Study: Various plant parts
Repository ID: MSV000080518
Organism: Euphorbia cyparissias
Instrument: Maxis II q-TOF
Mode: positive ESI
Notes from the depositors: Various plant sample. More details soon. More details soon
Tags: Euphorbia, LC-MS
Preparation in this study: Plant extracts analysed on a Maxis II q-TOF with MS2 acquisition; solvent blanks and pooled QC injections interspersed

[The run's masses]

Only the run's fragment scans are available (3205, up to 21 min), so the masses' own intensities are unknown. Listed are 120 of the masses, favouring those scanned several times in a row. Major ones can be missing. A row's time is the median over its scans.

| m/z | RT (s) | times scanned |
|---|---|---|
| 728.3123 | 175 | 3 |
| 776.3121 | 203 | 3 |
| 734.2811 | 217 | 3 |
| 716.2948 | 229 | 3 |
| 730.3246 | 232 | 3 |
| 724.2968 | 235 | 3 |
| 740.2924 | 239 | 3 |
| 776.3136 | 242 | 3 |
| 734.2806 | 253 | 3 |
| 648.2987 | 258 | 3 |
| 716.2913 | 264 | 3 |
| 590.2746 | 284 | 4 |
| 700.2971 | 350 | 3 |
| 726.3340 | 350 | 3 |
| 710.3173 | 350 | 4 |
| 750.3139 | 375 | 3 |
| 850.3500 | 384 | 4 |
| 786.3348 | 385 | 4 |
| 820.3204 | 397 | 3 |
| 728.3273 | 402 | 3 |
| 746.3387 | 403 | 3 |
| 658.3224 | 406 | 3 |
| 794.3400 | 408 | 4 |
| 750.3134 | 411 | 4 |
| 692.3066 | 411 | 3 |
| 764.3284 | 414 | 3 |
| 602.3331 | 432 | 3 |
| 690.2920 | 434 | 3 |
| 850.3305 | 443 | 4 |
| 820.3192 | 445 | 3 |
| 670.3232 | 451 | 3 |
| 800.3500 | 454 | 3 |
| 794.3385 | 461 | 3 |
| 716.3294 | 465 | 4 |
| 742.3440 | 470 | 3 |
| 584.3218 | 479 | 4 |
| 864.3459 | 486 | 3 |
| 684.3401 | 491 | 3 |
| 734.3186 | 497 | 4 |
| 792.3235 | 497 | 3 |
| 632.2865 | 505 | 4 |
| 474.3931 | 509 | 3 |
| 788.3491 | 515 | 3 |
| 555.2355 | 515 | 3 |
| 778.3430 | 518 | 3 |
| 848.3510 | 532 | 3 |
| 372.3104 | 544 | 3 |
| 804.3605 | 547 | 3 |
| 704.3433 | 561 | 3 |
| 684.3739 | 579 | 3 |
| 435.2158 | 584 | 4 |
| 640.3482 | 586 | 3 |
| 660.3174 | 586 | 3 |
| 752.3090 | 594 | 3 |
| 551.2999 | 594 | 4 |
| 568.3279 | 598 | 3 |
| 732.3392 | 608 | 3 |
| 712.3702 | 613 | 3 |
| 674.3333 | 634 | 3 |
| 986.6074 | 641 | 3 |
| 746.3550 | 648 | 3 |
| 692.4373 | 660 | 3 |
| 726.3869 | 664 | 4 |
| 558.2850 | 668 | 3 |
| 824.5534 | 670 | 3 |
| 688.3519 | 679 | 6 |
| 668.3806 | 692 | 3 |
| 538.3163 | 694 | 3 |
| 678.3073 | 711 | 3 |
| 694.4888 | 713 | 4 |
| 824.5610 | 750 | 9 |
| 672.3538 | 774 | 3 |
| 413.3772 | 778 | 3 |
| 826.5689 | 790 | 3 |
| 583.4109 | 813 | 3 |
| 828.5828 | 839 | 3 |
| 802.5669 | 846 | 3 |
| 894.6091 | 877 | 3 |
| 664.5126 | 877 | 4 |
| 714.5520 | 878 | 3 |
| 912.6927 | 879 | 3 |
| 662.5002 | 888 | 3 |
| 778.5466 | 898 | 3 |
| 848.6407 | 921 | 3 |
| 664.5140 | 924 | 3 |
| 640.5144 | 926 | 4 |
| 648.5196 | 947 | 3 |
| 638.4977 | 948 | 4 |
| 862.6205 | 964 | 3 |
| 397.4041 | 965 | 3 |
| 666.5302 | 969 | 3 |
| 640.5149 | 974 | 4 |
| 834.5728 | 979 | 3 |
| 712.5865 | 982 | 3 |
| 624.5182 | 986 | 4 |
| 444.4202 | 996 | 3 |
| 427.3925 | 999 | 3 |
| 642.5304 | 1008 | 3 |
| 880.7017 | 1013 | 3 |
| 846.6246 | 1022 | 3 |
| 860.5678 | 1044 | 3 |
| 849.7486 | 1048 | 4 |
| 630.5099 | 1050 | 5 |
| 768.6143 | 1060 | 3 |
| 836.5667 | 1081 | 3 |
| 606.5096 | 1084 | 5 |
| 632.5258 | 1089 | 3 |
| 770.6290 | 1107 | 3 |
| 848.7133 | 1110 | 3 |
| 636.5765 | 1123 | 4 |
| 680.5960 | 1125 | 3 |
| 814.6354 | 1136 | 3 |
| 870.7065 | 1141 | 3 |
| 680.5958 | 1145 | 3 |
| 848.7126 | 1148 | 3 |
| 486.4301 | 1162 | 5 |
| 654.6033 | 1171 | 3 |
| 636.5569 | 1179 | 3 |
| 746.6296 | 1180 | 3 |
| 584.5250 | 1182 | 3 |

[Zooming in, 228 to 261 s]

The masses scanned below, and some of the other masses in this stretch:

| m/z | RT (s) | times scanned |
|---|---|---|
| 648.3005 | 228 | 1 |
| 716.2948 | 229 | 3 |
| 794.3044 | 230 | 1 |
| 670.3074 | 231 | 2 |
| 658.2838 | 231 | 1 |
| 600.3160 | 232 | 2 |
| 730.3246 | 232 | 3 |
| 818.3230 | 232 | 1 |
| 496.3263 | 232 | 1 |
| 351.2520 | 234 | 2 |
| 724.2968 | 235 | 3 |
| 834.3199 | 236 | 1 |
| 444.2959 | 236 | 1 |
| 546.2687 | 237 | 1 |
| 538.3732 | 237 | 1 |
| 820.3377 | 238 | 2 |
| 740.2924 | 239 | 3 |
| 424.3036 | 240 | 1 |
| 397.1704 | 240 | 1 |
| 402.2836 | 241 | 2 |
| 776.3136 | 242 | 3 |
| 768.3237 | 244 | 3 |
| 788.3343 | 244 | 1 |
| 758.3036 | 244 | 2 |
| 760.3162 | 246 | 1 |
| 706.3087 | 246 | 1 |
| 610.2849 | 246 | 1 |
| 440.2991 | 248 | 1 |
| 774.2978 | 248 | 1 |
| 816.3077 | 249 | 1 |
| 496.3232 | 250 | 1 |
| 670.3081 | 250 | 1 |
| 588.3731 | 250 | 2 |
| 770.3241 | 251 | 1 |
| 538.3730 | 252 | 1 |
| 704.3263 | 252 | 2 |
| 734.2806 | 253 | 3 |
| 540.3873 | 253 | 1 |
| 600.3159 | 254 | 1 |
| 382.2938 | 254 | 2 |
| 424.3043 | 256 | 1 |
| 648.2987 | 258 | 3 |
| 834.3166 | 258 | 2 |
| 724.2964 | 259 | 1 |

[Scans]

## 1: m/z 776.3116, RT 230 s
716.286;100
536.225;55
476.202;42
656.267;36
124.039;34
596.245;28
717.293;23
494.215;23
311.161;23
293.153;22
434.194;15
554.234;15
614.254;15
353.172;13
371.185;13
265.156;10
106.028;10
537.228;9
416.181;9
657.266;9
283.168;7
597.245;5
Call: Ion C38H50NO16+, likely [M+H]+ of C38H49NO16; structure open.
Assigned peaks:
m/z 716.286 C36H46NO14+ (C2H4O2 lost)
m/z 597.245 C36H37O8+
m/z 554.234 C27H38O12+•
m/z 536.225 C30H34NO8+
m/z 476.202 C25H32O9+•
m/z 371.185 C22H27O5+
m/z 353.172 C22H25O4+
m/z 293.153 C20H21O2+
m/z 283.168 C19H23O2+
m/z 124.039 C6H6NO2+
m/z 106.028 C6H4NO+

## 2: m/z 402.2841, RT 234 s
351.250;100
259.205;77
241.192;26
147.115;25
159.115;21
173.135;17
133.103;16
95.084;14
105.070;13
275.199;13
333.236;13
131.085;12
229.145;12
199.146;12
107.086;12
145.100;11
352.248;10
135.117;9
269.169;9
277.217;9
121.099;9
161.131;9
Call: Ion C21H40NO6+, likely [M+NH4]+ of C21H36O6; structure open.

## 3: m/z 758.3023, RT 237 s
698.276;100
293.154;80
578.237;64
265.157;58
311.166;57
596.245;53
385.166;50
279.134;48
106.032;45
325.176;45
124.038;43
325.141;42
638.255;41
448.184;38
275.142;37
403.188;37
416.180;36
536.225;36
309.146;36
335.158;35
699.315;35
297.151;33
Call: Best ion formula, uncertain: C38H48NO15+.
Assigned peaks:
m/z 698.276 C36H44NO13+ (C2H4O2 lost)
m/z 578.237 C32H36NO9+ (C6H12O6 lost)
m/z 448.184 C19H30NO11+
m/z 403.188 C26H27O4+
m/z 385.166 C22H25O6+
m/z 325.141 C20H21O4+
m/z 311.166 C20H23O3+
m/z 297.151 C22H19N+•
m/z 293.154 C20H21O2+
m/z 275.142 C20H19O+
m/z 265.157 C19H21O+
Chance of each structure for C38H47NO15 [M+H]+:
29% CC(=O)OC1C(OC(=O)c2ccco2)CC(C)(O)C23OC(C)(C)C(C(OC(=O)C(C)C)C(OC(=O)c4cccnc4)C12COC(=O)C(C)C)C3OC(C)=O
71% something else

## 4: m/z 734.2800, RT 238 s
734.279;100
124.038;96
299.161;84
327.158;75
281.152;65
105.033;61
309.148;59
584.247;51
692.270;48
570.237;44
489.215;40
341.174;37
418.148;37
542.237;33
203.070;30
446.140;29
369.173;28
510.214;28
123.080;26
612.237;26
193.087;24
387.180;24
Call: Ion C39H44NO13+, likely [M+H]+ of C39H43NO13; structure open.
Assigned peaks:
m/z 734.279 C39H44NO13+ precursor
m/z 692.270 C37H42NO12+ (C2H2O lost)
m/z 612.237 C36H36O9+•
m/z 570.237 C30H36NO10+ (C9H8O3 lost)
m/z 510.214 C28H32NO8+
m/z 446.140 C19H26O12+•
m/z 418.148 C21H24NO8+
m/z 387.180 C22H27O6+
m/z 341.174 C21H25O4+
m/z 327.158 C20H23O4+
m/z 309.148 C20H21O3+
m/z 281.152 C19H21O2+
m/z 203.070 C12H11O3+
m/z 193.087 C11H13O3+
m/z 124.038 C6H6NO2+
m/z 123.080 C8H11O+
m/z 105.033 C7H5O+

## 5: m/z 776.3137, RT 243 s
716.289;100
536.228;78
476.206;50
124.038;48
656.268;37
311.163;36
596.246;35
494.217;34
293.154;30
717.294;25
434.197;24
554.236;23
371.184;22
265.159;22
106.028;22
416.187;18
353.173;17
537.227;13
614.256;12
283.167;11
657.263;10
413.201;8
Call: Ion C38H50NO16+, likely [M+H]+ of C38H49NO16; structure open.
Assigned peaks:
m/z 716.289 C36H46NO14+ (C2H4O2 lost)
m/z 656.268 C34H42NO12+ (C4H8O4 lost)
m/z 536.228 C30H34NO8+
m/z 494.217 C28H32NO7+
m/z 476.206 C28H30NO6+
m/z 434.197 C26H28NO5+
m/z 416.187 C26H26NO4+
m/z 413.201 C17H33O11+
m/z 371.184 C22H27O5+
m/z 353.173 C22H25O4+
m/z 311.163 C20H23O3+
m/z 293.154 C20H21O2+
m/z 265.159 C19H21O+
m/z 124.038 C6H6NO2+
m/z 106.028 C6H4NO+

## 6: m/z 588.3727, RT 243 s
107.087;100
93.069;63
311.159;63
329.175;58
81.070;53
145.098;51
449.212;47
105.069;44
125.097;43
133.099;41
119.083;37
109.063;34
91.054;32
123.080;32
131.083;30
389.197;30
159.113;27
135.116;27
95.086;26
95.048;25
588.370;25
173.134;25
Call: Best ion formula, uncertain: C30H54NO10+. This scan alone may not settle the call.
Assigned peaks:
m/z 588.370 C30H54NO10+ precursor
m/z 135.116 C10H15+
m/z 125.097 C8H13O+
m/z 123.080 C8H11O+
m/z 107.087 C8H11+
m/z 105.069 C8H9+
m/z 95.086 C7H11+
m/z 95.048 C6H7O+
m/z 93.069 C7H9+
m/z 91.054 C7H7+
m/z 81.070 C6H9+

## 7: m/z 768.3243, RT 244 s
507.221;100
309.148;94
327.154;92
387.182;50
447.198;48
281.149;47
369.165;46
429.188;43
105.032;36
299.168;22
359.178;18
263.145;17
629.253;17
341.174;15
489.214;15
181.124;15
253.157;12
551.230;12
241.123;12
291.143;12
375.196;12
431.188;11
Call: The ion is C40H50NO14+.
Assigned peaks:
m/z 507.221 C26H35O10+
m/z 447.198 C24H31O8+
m/z 429.188 C24H29O7+
m/z 375.196 C25H27O3+
m/z 369.165 C29H21+
m/z 359.178 C28H23+
m/z 341.174 C21H25O4+
m/z 309.148 C20H21O3+
m/z 299.168 C22H21N+•
m/z 291.143 C13H23O7+
m/z 263.145 C19H19O+
m/z 253.157 C18H21O+
m/z 241.123 C16H17O2+

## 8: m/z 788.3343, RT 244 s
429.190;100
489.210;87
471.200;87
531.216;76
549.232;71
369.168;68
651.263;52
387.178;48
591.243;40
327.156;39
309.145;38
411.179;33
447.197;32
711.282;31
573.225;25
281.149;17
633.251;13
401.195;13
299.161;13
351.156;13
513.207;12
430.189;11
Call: The ion is C36H54NO18+.
Assigned peaks:
m/z 711.282 C34H47O16+ (C2H7NO2 lost)
m/z 651.263 C32H43O14+ (C4H11NO4 lost)
m/z 633.251 C24H43NO18+•
m/z 591.243 C30H39O12+ (C6H15NO6 lost)
m/z 573.225 C22H39NO16+•
m/z 549.232 C28H37O11+
m/z 513.207 C20H35NO14+•
m/z 489.210 C26H33O9+
m/z 471.200 C26H31O8+
m/z 429.190 C24H29O7+
m/z 411.179 C24H27O6+
m/z 401.195 C23H29O6+
m/z 387.178 C22H27O6+
m/z 369.168 C22H25O5+

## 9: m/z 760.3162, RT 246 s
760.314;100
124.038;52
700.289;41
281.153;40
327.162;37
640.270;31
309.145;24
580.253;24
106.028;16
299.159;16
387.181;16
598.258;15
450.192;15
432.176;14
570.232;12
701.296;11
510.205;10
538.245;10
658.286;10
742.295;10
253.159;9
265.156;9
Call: Losses from the precursor: C6H12O6 to 580.253.

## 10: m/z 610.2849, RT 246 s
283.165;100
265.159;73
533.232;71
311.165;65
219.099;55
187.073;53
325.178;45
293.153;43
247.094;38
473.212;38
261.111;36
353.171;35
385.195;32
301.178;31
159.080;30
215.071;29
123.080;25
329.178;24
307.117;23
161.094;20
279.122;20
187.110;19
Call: The ion is C30H44NO12+.
Assigned peaks:
m/z 329.178 C13H29O9+
m/z 325.178 C21H25O3+
m/z 311.165 C20H23O3+
m/z 307.117 C16H19O6+
m/z 301.178 C19H25O3+
m/z 293.153 C20H21O2+
m/z 279.122 C15H19O5+
m/z 265.159 C19H21O+
m/z 261.111 C15H17O4+
m/z 215.071 C13H11O3+
m/z 159.080 C11H11O+
m/z 123.080 C8H11O+

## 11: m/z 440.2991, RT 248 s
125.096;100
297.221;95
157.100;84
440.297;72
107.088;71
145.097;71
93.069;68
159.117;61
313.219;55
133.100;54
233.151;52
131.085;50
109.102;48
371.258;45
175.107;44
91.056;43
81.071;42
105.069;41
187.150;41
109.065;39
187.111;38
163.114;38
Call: Best ion formula, uncertain: C24H42NO6+.

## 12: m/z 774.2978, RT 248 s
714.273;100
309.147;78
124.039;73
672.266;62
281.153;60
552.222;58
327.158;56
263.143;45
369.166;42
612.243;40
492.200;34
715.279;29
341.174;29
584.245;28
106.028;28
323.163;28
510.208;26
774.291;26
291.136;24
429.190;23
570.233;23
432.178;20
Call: Best ion formula, uncertain: C38H48NO16+.
Assigned peaks:
m/z 774.291 C38H48NO16+ precursor
m/z 714.273 C36H44NO14+ (C2H4O2 lost)
m/z 672.266 C34H42NO13+ (C4H6O3 lost)
m/z 612.243 C32H38NO11+ (C6H10O5 lost)
m/z 570.233 C30H36NO10+
m/z 552.222 C30H34NO9+
m/z 510.208 C25H34O11+•
m/z 492.200 C28H30NO7+
m/z 429.190 C24H29O7+
m/z 369.166 C29H21+
m/z 341.174 C21H25O4+
m/z 327.158 C20H23O4+
m/z 323.163 C21H23O3+
m/z 309.147 C20H21O3+
m/z 291.136 C20H19O2+
m/z 281.153 C19H21O2+
m/z 263.143 C19H19O+
m/z 124.039 C6H6NO2+
m/z 106.028 C6H4NO+
Chance of each structure for C38H47NO16 [M+H]+:
19% CC(=O)OC1=C(C)C2OC(C)(C3OC3C(C)(C)C(OC(C)=O)C1OC(C)=O)C(OC(C)=O)C1(OC(C)=O)C(OC(C)=O)C(C)C(OC(=O)c3cccnc3)C21
81% something else

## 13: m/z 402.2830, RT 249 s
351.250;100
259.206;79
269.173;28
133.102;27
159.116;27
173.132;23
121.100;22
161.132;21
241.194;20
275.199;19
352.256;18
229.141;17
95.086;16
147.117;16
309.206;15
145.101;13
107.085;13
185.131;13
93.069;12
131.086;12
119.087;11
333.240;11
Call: Ion C21H40NO6+, likely [M+NH4]+ of C21H36O6; structure open.
Assigned peaks:
m/z 309.206 C18H29O4+
m/z 275.199 C18H27O2+
m/z 269.173 C15H25O4+ (C6H15NO2 lost)
m/z 259.206 C18H27O+
m/z 241.194 C18H25+
m/z 185.131 C14H17+
m/z 173.132 C13H17+
m/z 161.132 C12H17+
m/z 159.116 C12H15+
m/z 147.117 C11H15+
m/z 145.101 C11H13+
m/z 133.102 C10H13+
m/z 131.086 C10H11+
m/z 121.100 C9H13+
m/z 119.087 C9H11+
m/z 107.085 C8H11+
m/z 95.086 C7H11+
m/z 93.069 C7H9+

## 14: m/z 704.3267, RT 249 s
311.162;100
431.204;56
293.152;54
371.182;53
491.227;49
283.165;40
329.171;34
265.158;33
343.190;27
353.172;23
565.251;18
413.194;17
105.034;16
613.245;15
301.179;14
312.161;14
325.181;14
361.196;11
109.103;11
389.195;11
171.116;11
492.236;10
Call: Best ion formula, uncertain: C36H50NO13+.
Assigned peaks:
m/z 565.251 C28H39NO11+•
m/z 492.236 C29H34NO6+
m/z 491.227 C26H35O9+
m/z 431.204 C24H31O7+
m/z 413.194 C24H29O6+
m/z 389.195 C22H29O6+
m/z 371.182 C29H23+
m/z 361.196 C28H25+
m/z 343.190 C21H27O4+
m/z 325.181 C21H25O3+
m/z 312.161 C19H22NO3+
m/z 311.162 C20H23O3+
m/z 301.179 C19H25O3+
m/z 293.152 C20H21O2+
m/z 265.158 C19H21O+
m/z 171.116 C13H15+
m/z 105.034 C7H5O+

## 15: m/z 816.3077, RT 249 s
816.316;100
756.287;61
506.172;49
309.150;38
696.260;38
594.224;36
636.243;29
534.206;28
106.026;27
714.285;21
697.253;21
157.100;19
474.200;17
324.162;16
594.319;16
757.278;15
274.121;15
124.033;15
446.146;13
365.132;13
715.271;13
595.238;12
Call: Losses from the precursor: C2H4O2 to 756.287, C6H12O6 to 636.243.

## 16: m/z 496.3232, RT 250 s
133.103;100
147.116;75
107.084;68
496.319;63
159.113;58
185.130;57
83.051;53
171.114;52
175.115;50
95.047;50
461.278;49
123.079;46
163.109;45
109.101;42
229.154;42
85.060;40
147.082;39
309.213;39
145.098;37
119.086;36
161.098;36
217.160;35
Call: By mass alone: 147.116 C11H15+, 119.086 C9H11+, 109.101 C8H13+.

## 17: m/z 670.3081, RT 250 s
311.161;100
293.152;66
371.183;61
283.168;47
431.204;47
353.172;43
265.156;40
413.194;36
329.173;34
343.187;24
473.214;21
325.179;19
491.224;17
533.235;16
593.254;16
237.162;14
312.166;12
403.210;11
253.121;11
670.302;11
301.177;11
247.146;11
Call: Ion C32H48NO14+, likely [M+NH4]+ of C32H44O14; structure open.
Assigned peaks:
m/z 670.302 C32H48NO14+ precursor
m/z 533.235 C28H37O10+ (C4H11NO4 lost)
m/z 473.214 C26H33O8+ (C6H15NO6 lost)
m/z 431.204 C24H31O7+
m/z 413.194 C24H29O6+
m/z 403.210 C23H31O6+
m/z 371.183 C22H27O5+
m/z 329.173 C20H25O4+
m/z 325.179 C21H25O3+
m/z 301.177 C19H25O3+
m/z 293.152 C20H21O2+
m/z 283.168 C19H23O2+
m/z 253.121 C17H17O2+
m/z 237.162 C18H21+

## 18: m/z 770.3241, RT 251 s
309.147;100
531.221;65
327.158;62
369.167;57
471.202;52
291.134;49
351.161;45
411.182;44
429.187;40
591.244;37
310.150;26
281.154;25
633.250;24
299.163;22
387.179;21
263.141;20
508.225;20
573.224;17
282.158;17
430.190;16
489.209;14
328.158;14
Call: Best ion formula, uncertain: C36H52NO17+.
Assigned peaks:
m/z 633.250 C32H41O13+ (C4H11NO4 lost)
m/z 591.244 C30H39O12+ (C6H13NO5 lost)
m/z 531.221 C28H35O10+
m/z 508.225 C18H38NO15+
m/z 489.209 C26H33O9+
m/z 471.202 C26H31O8+
m/z 411.182 C24H27O6+
m/z 387.179 C22H27O6+
m/z 369.167 C22H25O5+
m/z 328.158 C12H26NO9+
m/z 327.158 C20H23O4+
m/z 309.147 C20H21O3+
m/z 299.163 C19H23O3+
m/z 281.154 C19H21O2+
m/z 263.141 C19H19O+

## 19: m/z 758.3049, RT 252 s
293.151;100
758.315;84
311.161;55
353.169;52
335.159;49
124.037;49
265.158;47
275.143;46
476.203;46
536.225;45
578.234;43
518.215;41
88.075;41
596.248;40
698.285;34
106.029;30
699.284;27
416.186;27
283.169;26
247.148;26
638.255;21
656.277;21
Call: Losses from the precursor: C2H4O2 to 698.285. By mass alone: 88.075 C4H10NO+.

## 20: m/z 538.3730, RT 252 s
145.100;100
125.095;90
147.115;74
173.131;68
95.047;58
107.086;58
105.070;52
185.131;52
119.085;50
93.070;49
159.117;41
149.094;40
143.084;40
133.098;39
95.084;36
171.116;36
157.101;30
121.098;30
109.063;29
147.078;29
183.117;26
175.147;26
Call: Ion C30H52NO7+, likely [M+NH4]+ of C30H48O7; structure open. This scan alone may not settle the call.
Assigned peaks:
m/z 183.117 C14H15+
m/z 175.147 C13H19+
m/z 173.131 C13H17+
m/z 171.116 C13H15+
m/z 159.117 C12H15+
m/z 157.101 C12H13+
m/z 145.100 C11H13+
m/z 119.085 C9H11+
m/z 107.086 C8H11+
m/z 105.070 C8H9+
m/z 95.084 C7H11+
m/z 93.070 C7H9+

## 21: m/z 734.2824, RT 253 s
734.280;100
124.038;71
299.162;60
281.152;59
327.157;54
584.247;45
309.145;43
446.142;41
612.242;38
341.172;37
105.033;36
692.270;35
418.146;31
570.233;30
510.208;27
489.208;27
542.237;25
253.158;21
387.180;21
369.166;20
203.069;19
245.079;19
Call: Ion C39H44NO13+, likely [M+H]+ of C39H43NO13; structure open.
Assigned peaks:
m/z 734.280 C39H44NO13+ precursor
m/z 692.270 C37H42NO12+ (C2H2O lost)
m/z 612.242 C32H38NO11+ (C7H6O2 lost)
m/z 570.233 C30H36NO10+ (C9H8O3 lost)
m/z 542.237 C29H36NO9+ (C10H8O4 lost)
m/z 510.208 C25H34O11+•
m/z 418.146 C28H20NO3+
m/z 387.180 C22H27O6+
m/z 369.166 C29H21+
m/z 341.172 C21H25O4+
m/z 327.157 C20H23O4+
m/z 299.162 C19H23O3+
m/z 281.152 C19H21O2+
m/z 253.158 C18H21O+
m/z 245.079 C14H13O4+
m/z 203.069 C12H11O3+
m/z 124.038 C6H6NO2+
m/z 105.033 C7H5O+

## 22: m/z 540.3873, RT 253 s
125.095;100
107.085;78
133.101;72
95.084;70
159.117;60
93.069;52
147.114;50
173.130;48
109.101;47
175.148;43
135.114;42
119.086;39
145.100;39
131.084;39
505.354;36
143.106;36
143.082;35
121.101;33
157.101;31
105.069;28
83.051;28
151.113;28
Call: Ion C30H54NO7+, likely [M+NH4]+ of C30H50O7; structure open.

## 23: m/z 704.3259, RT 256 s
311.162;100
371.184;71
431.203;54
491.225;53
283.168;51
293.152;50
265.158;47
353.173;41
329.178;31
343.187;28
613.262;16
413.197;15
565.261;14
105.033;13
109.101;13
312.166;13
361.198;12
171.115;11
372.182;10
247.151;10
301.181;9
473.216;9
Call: Best ion formula, uncertain: C36H50NO13+.
Assigned peaks:
m/z 613.262 C33H41O11+ (C3H9NO2 lost)
m/z 565.261 C29H41O11+ (C7H9NO2 lost)
m/z 491.225 C26H35O9+
m/z 473.216 C26H33O8+
m/z 413.197 C24H29O6+
m/z 372.182 C21H26NO5+
m/z 371.184 C22H27O5+
m/z 361.198 C28H25+
m/z 353.173 C22H25O4+
m/z 311.162 C20H23O3+
m/z 301.181 C19H25O3+
m/z 293.152 C20H21O2+
m/z 283.168 C19H23O2+
m/z 265.158 C19H21O+
m/z 109.101 C8H13+
m/z 105.033 C7H5O+

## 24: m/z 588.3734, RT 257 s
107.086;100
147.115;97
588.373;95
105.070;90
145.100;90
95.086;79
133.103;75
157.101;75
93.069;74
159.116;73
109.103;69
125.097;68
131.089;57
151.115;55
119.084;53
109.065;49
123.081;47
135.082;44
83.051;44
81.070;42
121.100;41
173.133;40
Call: The ion is C30H54NO10+.
Assigned peaks:
m/z 588.373 C30H54NO10+ precursor
m/z 173.133 C13H17+
m/z 159.116 C12H15+
m/z 157.101 C12H13+
m/z 135.082 C9H11O+
m/z 125.097 C8H13O+
m/z 123.081 C8H11O+
m/z 121.100 C9H13+
m/z 109.065 C7H9O+
m/z 107.086 C8H11+
m/z 105.070 C8H9+
m/z 95.086 C7H11+
m/z 93.069 C7H9+
m/z 81.070 C6H9+

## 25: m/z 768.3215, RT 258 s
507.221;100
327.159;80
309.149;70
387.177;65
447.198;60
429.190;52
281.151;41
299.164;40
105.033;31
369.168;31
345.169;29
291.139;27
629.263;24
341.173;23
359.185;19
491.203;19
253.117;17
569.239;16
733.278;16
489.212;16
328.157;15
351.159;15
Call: The ion is C40H50NO14+.
Assigned peaks:
m/z 569.239 C31H37O10+ (C9H13NO4 lost)
m/z 507.221 C26H35O10+
m/z 491.203 C29H31O7+
m/z 489.212 C26H33O9+
m/z 447.198 C24H31O8+
m/z 429.190 C24H29O7+
m/z 387.177 C29H23O+
m/z 369.168 C22H25O5+
m/z 359.185 C21H27O5+
m/z 351.159 C22H23O4+
m/z 345.169 C20H25O5+
m/z 341.173 C21H25O4+
m/z 328.157 C19H22NO4+
m/z 327.159 C20H23O4+
m/z 309.149 C20H21O3+
m/z 299.164 C19H23O3+
m/z 291.139 C20H19O2+
m/z 105.033 C7H5O+

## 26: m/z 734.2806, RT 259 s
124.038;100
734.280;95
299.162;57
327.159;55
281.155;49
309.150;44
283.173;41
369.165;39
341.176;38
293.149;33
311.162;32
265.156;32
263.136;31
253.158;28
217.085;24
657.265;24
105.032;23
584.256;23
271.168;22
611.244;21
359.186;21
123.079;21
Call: Ion C39H44NO13+, likely [M+H]+ of C39H43NO13; structure open. This scan alone may not settle the call.
Assigned peaks:
m/z 734.280 C39H44NO13+ precursor
m/z 657.265 C38H41O10+ (CH3NO3 lost)
m/z 369.165 C29H21+
m/z 359.186 C21H27O5+
m/z 341.176 C21H25O4+
m/z 327.159 C20H23O4+
m/z 311.162 C20H23O3+
m/z 309.150 C20H21O3+
m/z 299.162 C19H23O3+
m/z 283.173 C12H27O7+
m/z 281.155 C19H21O2+
m/z 271.168 C18H23O2+
m/z 253.158 C18H21O+
m/z 217.085 C13H13O3+

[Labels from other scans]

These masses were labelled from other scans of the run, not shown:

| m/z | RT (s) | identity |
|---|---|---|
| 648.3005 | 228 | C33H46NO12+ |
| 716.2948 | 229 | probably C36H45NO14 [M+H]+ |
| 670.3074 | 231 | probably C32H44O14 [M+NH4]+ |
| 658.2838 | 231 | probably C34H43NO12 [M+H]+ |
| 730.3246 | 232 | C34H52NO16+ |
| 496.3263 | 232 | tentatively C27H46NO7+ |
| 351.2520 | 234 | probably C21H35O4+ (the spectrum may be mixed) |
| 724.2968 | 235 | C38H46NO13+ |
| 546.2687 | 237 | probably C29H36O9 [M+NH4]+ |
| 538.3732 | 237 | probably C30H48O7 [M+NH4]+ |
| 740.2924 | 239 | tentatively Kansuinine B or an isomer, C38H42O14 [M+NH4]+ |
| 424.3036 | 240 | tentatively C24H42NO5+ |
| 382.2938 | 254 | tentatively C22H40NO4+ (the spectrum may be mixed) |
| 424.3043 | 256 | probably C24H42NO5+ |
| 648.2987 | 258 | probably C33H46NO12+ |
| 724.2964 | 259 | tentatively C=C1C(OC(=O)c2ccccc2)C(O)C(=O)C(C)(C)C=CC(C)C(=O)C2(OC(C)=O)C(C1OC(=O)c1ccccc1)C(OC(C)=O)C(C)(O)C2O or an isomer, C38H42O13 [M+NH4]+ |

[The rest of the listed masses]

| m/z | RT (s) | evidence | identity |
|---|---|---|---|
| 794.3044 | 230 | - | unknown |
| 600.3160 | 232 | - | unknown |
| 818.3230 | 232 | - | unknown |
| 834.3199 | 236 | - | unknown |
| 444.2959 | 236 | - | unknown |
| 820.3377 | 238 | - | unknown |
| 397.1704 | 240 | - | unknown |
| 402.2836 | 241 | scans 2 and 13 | probably C21H36O6 [M+NH4]+ |
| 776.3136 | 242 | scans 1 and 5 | probably C38H49NO16 [M+H]+ |
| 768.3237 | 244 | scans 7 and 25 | C40H50NO14+ |
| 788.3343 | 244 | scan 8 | C36H54NO18+ |
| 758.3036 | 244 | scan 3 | tentatively C38H48NO15+ |
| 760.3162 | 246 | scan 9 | unknown |
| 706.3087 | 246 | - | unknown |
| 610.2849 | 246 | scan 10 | C30H44NO12+ |
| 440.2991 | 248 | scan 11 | tentatively C24H42NO6+ |
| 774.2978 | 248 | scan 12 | tentatively C38H48NO16+ |
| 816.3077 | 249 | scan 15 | unknown |
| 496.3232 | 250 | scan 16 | unknown |
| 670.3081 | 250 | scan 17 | probably C32H44O14 [M+NH4]+ |
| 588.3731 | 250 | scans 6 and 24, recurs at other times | tentatively C30H54NO10+ (perhaps background, or a peak's tail) |
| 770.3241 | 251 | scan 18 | tentatively C36H52NO17+ |
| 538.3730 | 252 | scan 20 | probably C30H48O7 [M+NH4]+ |
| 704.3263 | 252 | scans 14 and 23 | tentatively C36H50NO13+ |
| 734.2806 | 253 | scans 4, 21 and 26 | probably C39H43NO13 [M+H]+ |
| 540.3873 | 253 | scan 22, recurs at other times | probably C30H50O7 [M+NH4]+ (perhaps background, or a peak's tail) |
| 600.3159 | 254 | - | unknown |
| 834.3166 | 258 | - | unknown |